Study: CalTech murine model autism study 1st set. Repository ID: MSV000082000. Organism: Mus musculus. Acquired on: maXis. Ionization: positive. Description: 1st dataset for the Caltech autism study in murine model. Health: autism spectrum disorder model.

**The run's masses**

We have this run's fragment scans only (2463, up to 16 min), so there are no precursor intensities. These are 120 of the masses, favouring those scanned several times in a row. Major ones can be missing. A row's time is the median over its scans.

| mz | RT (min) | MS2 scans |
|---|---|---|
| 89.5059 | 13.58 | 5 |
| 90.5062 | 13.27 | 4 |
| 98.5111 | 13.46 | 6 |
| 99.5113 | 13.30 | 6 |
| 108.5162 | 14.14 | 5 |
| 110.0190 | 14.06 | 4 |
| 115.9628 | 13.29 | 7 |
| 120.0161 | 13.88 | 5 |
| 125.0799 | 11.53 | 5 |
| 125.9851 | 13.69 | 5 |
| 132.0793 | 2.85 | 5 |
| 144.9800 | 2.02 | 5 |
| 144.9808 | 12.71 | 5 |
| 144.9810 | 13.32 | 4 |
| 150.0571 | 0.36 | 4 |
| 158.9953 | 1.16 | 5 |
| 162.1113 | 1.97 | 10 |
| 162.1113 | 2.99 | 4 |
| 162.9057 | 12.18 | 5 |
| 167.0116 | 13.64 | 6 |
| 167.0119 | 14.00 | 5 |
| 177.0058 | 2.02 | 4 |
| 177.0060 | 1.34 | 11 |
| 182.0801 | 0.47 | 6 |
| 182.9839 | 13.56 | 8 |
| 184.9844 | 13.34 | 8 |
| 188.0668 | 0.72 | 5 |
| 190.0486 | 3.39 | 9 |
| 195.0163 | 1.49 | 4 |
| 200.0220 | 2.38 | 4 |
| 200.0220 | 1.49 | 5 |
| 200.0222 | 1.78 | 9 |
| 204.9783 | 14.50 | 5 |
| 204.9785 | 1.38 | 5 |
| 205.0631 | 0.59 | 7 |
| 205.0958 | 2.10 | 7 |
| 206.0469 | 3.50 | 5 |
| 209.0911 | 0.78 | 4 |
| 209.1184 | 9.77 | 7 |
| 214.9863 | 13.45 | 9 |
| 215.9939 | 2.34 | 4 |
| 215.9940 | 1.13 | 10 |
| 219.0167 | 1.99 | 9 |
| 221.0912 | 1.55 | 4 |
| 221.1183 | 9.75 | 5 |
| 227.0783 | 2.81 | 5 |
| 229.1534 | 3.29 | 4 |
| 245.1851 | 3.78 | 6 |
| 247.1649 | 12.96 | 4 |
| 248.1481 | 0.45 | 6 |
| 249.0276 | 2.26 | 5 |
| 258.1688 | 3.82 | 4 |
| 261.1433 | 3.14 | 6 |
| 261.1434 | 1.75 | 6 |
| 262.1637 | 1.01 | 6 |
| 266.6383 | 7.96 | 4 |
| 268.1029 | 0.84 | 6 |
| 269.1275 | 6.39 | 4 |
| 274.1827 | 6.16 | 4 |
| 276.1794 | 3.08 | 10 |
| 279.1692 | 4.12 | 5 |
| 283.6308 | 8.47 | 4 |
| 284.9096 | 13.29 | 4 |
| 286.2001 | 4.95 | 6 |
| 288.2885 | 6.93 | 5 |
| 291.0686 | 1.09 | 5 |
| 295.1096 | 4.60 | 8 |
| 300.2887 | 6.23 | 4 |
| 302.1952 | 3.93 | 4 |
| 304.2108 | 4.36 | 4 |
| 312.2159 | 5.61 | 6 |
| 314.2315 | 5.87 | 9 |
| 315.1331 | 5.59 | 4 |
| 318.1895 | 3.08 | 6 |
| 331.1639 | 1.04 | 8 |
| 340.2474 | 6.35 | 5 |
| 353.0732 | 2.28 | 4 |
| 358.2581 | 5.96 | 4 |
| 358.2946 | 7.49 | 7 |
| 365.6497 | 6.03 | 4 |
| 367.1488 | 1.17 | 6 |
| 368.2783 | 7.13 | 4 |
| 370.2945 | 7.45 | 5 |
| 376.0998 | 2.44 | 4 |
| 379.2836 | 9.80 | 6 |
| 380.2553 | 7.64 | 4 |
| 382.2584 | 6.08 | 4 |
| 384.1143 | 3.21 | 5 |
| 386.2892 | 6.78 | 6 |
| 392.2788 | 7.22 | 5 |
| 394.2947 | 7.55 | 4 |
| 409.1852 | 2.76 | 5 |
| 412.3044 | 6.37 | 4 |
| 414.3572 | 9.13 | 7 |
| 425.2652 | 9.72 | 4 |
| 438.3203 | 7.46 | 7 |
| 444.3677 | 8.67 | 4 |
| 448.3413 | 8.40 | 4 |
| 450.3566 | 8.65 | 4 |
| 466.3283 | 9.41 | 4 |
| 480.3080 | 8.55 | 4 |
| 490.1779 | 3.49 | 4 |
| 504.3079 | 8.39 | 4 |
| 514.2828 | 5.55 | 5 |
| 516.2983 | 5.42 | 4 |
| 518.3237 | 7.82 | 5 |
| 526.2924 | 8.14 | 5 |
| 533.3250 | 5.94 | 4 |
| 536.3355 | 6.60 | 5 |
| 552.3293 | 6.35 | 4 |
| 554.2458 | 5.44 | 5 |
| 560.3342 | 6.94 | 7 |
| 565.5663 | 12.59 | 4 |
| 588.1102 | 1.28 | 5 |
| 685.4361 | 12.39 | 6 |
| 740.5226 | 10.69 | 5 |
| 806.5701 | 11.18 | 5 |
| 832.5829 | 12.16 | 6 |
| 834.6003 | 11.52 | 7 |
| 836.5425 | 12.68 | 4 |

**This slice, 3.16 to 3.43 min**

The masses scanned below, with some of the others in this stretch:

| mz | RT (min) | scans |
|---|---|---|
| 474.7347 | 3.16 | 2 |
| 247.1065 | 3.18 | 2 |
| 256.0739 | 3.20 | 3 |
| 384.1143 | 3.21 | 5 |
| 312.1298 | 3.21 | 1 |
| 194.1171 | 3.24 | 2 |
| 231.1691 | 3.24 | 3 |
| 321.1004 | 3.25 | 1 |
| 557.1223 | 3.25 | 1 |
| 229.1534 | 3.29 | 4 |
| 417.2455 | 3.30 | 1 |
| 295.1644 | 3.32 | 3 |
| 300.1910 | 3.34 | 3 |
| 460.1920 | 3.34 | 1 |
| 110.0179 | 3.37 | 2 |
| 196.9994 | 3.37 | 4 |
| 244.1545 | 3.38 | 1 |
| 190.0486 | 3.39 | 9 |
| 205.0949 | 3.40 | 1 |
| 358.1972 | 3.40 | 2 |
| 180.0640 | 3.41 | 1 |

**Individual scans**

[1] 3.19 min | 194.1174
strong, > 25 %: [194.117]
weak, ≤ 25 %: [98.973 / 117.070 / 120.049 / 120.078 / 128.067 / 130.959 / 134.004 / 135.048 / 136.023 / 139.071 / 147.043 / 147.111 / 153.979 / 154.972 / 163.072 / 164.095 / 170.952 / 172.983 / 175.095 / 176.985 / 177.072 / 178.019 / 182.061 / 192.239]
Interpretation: The ion is C11H16NO2+. This scan alone may not settle the call.

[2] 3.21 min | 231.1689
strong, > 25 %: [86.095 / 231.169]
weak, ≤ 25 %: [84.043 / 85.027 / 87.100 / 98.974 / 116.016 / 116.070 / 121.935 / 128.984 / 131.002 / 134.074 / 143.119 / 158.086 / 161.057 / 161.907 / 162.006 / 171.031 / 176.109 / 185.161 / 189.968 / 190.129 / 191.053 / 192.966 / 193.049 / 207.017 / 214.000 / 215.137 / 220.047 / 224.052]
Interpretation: C11H23N2O3+; most likely C11H22N2O3 as [M+H]+. No structure assigned. (p = 0.83). Likely class: Carboxylic acids and derivatives.
Assigned peaks:
- 84.043 C4H6NO+ (C7H17NO2 lost)
- 85.027 C4H5O2+ (C7H18N2O lost)
- 86.095 C5H12N+ (C6H11NO3 lost)
- 116.070 C5H10NO2+ (C6H13NO lost)
- 215.137 C10H19N2O3+ (CH4 lost)
- 231.169 C11H23N2O3+ (precursor)

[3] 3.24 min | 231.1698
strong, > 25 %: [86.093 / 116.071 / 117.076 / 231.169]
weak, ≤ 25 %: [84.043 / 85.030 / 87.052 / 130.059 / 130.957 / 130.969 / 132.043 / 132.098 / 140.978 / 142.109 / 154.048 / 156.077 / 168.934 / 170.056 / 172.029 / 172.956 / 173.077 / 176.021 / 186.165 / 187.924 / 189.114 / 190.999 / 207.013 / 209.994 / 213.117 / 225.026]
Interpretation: The ion is C11H23N2O3+. This scan alone may not settle the call.

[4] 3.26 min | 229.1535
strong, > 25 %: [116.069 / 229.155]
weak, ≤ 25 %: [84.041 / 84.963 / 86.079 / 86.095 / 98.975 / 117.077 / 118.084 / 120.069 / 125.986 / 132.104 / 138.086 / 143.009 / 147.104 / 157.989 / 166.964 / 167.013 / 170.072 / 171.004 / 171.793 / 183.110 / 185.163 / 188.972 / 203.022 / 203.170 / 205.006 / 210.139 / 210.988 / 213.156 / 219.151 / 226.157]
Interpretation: C11H21N2O3+; most likely C11H20N2O3 as [M+H]+. No structure assigned. (p = 0.88).
Ranked candidates for C11H20N2O3 [M+H]+:
- H-Ile-Pro-OH, CCC(C)C(N)C(=O)N1CCCC1C(=O)O (0.14)
- Leucylproline, CC(C)CC(N)C(=O)N1CCCC1C(=O)O (0.09)
- none of these (0.77)
Assigned peaks:
- 86.095 C5H12N+ (C6H9NO3 lost)
- 116.069 C5H10NO2+ (C6H11NO lost)
- 118.084 C5H12NO2+ (C6H9NO lost)
- 185.163 C10H21N2O+ (CO2 lost)
- 229.155 C11H21N2O3+ (precursor)

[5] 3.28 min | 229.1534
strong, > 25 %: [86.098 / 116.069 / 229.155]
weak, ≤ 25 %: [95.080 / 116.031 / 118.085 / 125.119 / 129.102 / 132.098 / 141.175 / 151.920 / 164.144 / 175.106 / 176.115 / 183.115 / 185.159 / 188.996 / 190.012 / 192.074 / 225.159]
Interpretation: C11H21N2O3+; most likely C11H20N2O3 as [M+H]+. No structure assigned. (p = 0.83).
Ranked candidates for C11H20N2O3 [M+H]+:
- H-Ile-Pro-OH, CCC(C)C(N)C(=O)N1CCCC1C(=O)O (0.25)
- Leucylproline, CC(C)CC(N)C(=O)N1CCCC1C(=O)O (0.06)
- none of these (0.69)
Assigned peaks:
- 116.069 C5H10NO2+ (C6H11NO lost)
- 118.085 C5H12NO2+ (C6H9NO lost)
- 129.102 C6H13N2O+ (C5H8O2 lost)
- 175.106 C7H15N2O3+ (C4H6 lost)
- 229.155 C11H21N2O3+ (precursor)

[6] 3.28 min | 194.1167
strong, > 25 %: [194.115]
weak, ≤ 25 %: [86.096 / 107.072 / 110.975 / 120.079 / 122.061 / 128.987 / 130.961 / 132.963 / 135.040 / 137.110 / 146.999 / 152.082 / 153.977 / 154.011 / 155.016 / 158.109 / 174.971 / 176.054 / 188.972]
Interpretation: Best ion formula, uncertain: C11H16NO2+.

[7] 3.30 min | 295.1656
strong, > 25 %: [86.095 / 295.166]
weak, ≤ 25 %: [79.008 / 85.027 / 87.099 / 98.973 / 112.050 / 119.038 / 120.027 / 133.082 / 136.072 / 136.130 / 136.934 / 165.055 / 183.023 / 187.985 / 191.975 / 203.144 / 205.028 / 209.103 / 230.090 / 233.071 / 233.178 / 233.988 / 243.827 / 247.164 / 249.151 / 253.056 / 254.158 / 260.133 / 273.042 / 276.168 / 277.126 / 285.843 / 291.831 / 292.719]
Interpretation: C15H23N2O4+; most likely C15H22N2O4 as [M+H]+. No structure assigned. This scan alone may not settle the call. (p = 0.86).
Ranked candidates for C15H22N2O4 [M+H]+:
- H-Leu-Tyr-OH, CC(C)CC(N)C(=O)NC(Cc1ccc(O)cc1)C(=O)O (0.15)
- Ile-Tyr, CCC(C)C(N)C(=O)NC(Cc1ccc(O)cc1)C(=O)O (0.05)
- none of these (0.80)
Assigned peaks:
- 85.027 C4H5O2+
- 86.095 C5H12N+
- 120.027 C3H6NO4+ (C12H17N lost)
- 165.055 C9H9O3+ (C6H14N2O lost)
- 295.166 C15H23N2O4+ (precursor)

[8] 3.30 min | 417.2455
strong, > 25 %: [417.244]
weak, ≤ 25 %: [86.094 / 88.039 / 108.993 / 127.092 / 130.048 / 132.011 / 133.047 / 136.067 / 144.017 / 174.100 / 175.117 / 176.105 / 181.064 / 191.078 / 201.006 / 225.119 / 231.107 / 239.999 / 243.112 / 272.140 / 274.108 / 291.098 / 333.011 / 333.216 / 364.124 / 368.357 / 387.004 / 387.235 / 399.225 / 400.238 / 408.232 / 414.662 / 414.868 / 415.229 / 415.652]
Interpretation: Neutral losses: CH2O to 387.235. By mass alone: 88.039 C3H6NO2+, 86.094 C5H12N+. Often a marker: 86.094 (leucine or isoleucine immonium); isomers are possible. No formula scored well. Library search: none.

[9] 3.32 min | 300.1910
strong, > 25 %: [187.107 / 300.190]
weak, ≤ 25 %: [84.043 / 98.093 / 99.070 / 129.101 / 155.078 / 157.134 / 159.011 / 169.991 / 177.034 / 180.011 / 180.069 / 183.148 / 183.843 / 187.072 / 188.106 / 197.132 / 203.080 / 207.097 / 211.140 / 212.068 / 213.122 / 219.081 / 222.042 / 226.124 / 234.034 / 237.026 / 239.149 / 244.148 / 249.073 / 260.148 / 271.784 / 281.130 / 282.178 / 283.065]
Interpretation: The ion is C14H26N3O4+. This scan alone may not settle the call.

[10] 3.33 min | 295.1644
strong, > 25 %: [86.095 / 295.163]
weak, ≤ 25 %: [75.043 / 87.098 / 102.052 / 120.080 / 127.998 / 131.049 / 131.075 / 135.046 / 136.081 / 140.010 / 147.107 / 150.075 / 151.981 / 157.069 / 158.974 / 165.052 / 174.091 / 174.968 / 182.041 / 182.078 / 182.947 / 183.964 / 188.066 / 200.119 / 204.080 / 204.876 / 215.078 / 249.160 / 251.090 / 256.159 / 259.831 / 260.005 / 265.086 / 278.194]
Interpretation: C15H23N2O4+; most likely C15H22N2O4 as [M+H]+. No structure assigned. (p = 0.92).
Ranked candidates for C15H22N2O4 [M+H]+:
- H-Leu-Tyr-OH, CC(C)CC(N)C(=O)NC(Cc1ccc(O)cc1)C(=O)O (0.19)
- Ile-Tyr, CCC(C)C(N)C(=O)NC(Cc1ccc(O)cc1)C(=O)O (0.07)
- none of these (0.74)
Assigned peaks:
- 75.043 C3H7O2+
- 86.095 C5H12N+
- 120.080 C8H10N+ (C7H13NO4 lost)
- 127.998 C4H2NO4+ (C11H21N lost)
- 131.049 C9H7O+ (C6H16N2O3 lost)
- 150.075 C5H12NO4+ (C10H11N lost)
- 165.052 C9H9O3+ (C6H14N2O lost)
- 174.091 C11H12NO+ (C4H11NO3 lost)
- 182.078 C9H12NO3+ (C6H11NO lost)
- 215.078 C12H11N2O2+
- 295.163 C15H23N2O4+ (precursor)

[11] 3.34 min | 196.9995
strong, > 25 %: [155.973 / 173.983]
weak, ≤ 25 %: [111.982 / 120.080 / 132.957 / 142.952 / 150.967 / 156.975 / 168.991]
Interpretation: Reads as inorganic or metal-containing ion. (p = 0.80)

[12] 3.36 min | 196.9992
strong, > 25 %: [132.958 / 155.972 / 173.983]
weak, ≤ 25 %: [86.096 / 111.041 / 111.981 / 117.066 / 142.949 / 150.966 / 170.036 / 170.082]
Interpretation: Reads as inorganic or metal-containing ion. (p = 0.80)

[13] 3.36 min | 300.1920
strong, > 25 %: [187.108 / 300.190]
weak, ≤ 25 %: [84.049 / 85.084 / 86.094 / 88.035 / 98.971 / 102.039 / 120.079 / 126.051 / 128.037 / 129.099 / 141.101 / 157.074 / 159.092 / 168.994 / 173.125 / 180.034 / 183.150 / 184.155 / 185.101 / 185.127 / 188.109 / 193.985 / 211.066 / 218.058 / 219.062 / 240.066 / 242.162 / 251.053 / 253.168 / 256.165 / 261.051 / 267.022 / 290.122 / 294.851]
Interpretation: The ion is C14H26N3O4+. This scan alone may not settle the call.

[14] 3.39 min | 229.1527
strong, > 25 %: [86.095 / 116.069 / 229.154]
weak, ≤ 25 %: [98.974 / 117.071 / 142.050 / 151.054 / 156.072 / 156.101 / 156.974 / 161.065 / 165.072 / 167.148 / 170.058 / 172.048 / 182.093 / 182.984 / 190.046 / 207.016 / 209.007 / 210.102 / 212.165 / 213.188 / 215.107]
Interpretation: C11H21N2O3+; most likely C11H20N2O3 as [M+H]+. No structure assigned. (p = 0.85). Likely class: Carboxylic acids and derivatives. This scan alone may not settle the call.
Ranked candidates for C11H20N2O3 [M+H]+:
- Leucylproline, CC(C)CC(N)C(=O)N1CCCC1C(=O)O (0.11)
- H-Ile-Pro-OH, CCC(C)C(N)C(=O)N1CCCC1C(=O)O (0.10)
- none of these (0.79)
Assigned peaks:
- 86.095 C5H12N+ (C6H9NO3 lost)
- 116.069 C5H10NO2+ (C6H11NO lost)
- 142.050 C6H8NO3+ (C5H13N lost)
- 156.101 C8H14NO2+ (C3H7NO lost)
- 229.154 C11H21N2O3+ (precursor)

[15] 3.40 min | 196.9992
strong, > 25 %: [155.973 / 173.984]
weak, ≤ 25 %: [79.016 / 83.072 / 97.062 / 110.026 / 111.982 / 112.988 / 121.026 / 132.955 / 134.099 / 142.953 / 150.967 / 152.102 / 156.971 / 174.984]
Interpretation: Reads as inorganic or metal-containing ion. (p = 0.80)

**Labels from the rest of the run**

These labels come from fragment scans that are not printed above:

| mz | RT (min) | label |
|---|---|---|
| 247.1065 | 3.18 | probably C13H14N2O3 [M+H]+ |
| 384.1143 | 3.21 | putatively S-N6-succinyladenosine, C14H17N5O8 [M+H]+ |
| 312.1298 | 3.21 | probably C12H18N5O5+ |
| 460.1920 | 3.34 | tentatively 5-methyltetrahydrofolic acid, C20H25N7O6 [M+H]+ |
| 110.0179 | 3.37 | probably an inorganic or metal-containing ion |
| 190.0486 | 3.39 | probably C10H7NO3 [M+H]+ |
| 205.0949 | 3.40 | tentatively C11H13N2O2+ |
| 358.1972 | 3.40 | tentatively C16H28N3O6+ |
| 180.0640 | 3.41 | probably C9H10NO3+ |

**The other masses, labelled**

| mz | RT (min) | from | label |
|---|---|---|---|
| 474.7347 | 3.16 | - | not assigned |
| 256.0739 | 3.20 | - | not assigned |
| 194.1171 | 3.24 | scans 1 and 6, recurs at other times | probably C11H16NO2+ (perhaps background, or a peak's tail) |
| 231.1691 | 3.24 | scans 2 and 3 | probably C11H22N2O3 [M+H]+ |
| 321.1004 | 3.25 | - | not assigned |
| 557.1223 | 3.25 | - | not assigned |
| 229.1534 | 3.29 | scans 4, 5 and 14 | probably C11H20N2O3 [M+H]+ |
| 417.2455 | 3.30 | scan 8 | not assigned |
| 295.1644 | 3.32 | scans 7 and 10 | probably C15H22N2O4 [M+H]+ |
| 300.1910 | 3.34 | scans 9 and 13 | probably C14H26N3O4+ |
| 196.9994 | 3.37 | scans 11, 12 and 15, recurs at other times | probably an inorganic or metal-containing ion (perhaps background, or a peak's tail) |
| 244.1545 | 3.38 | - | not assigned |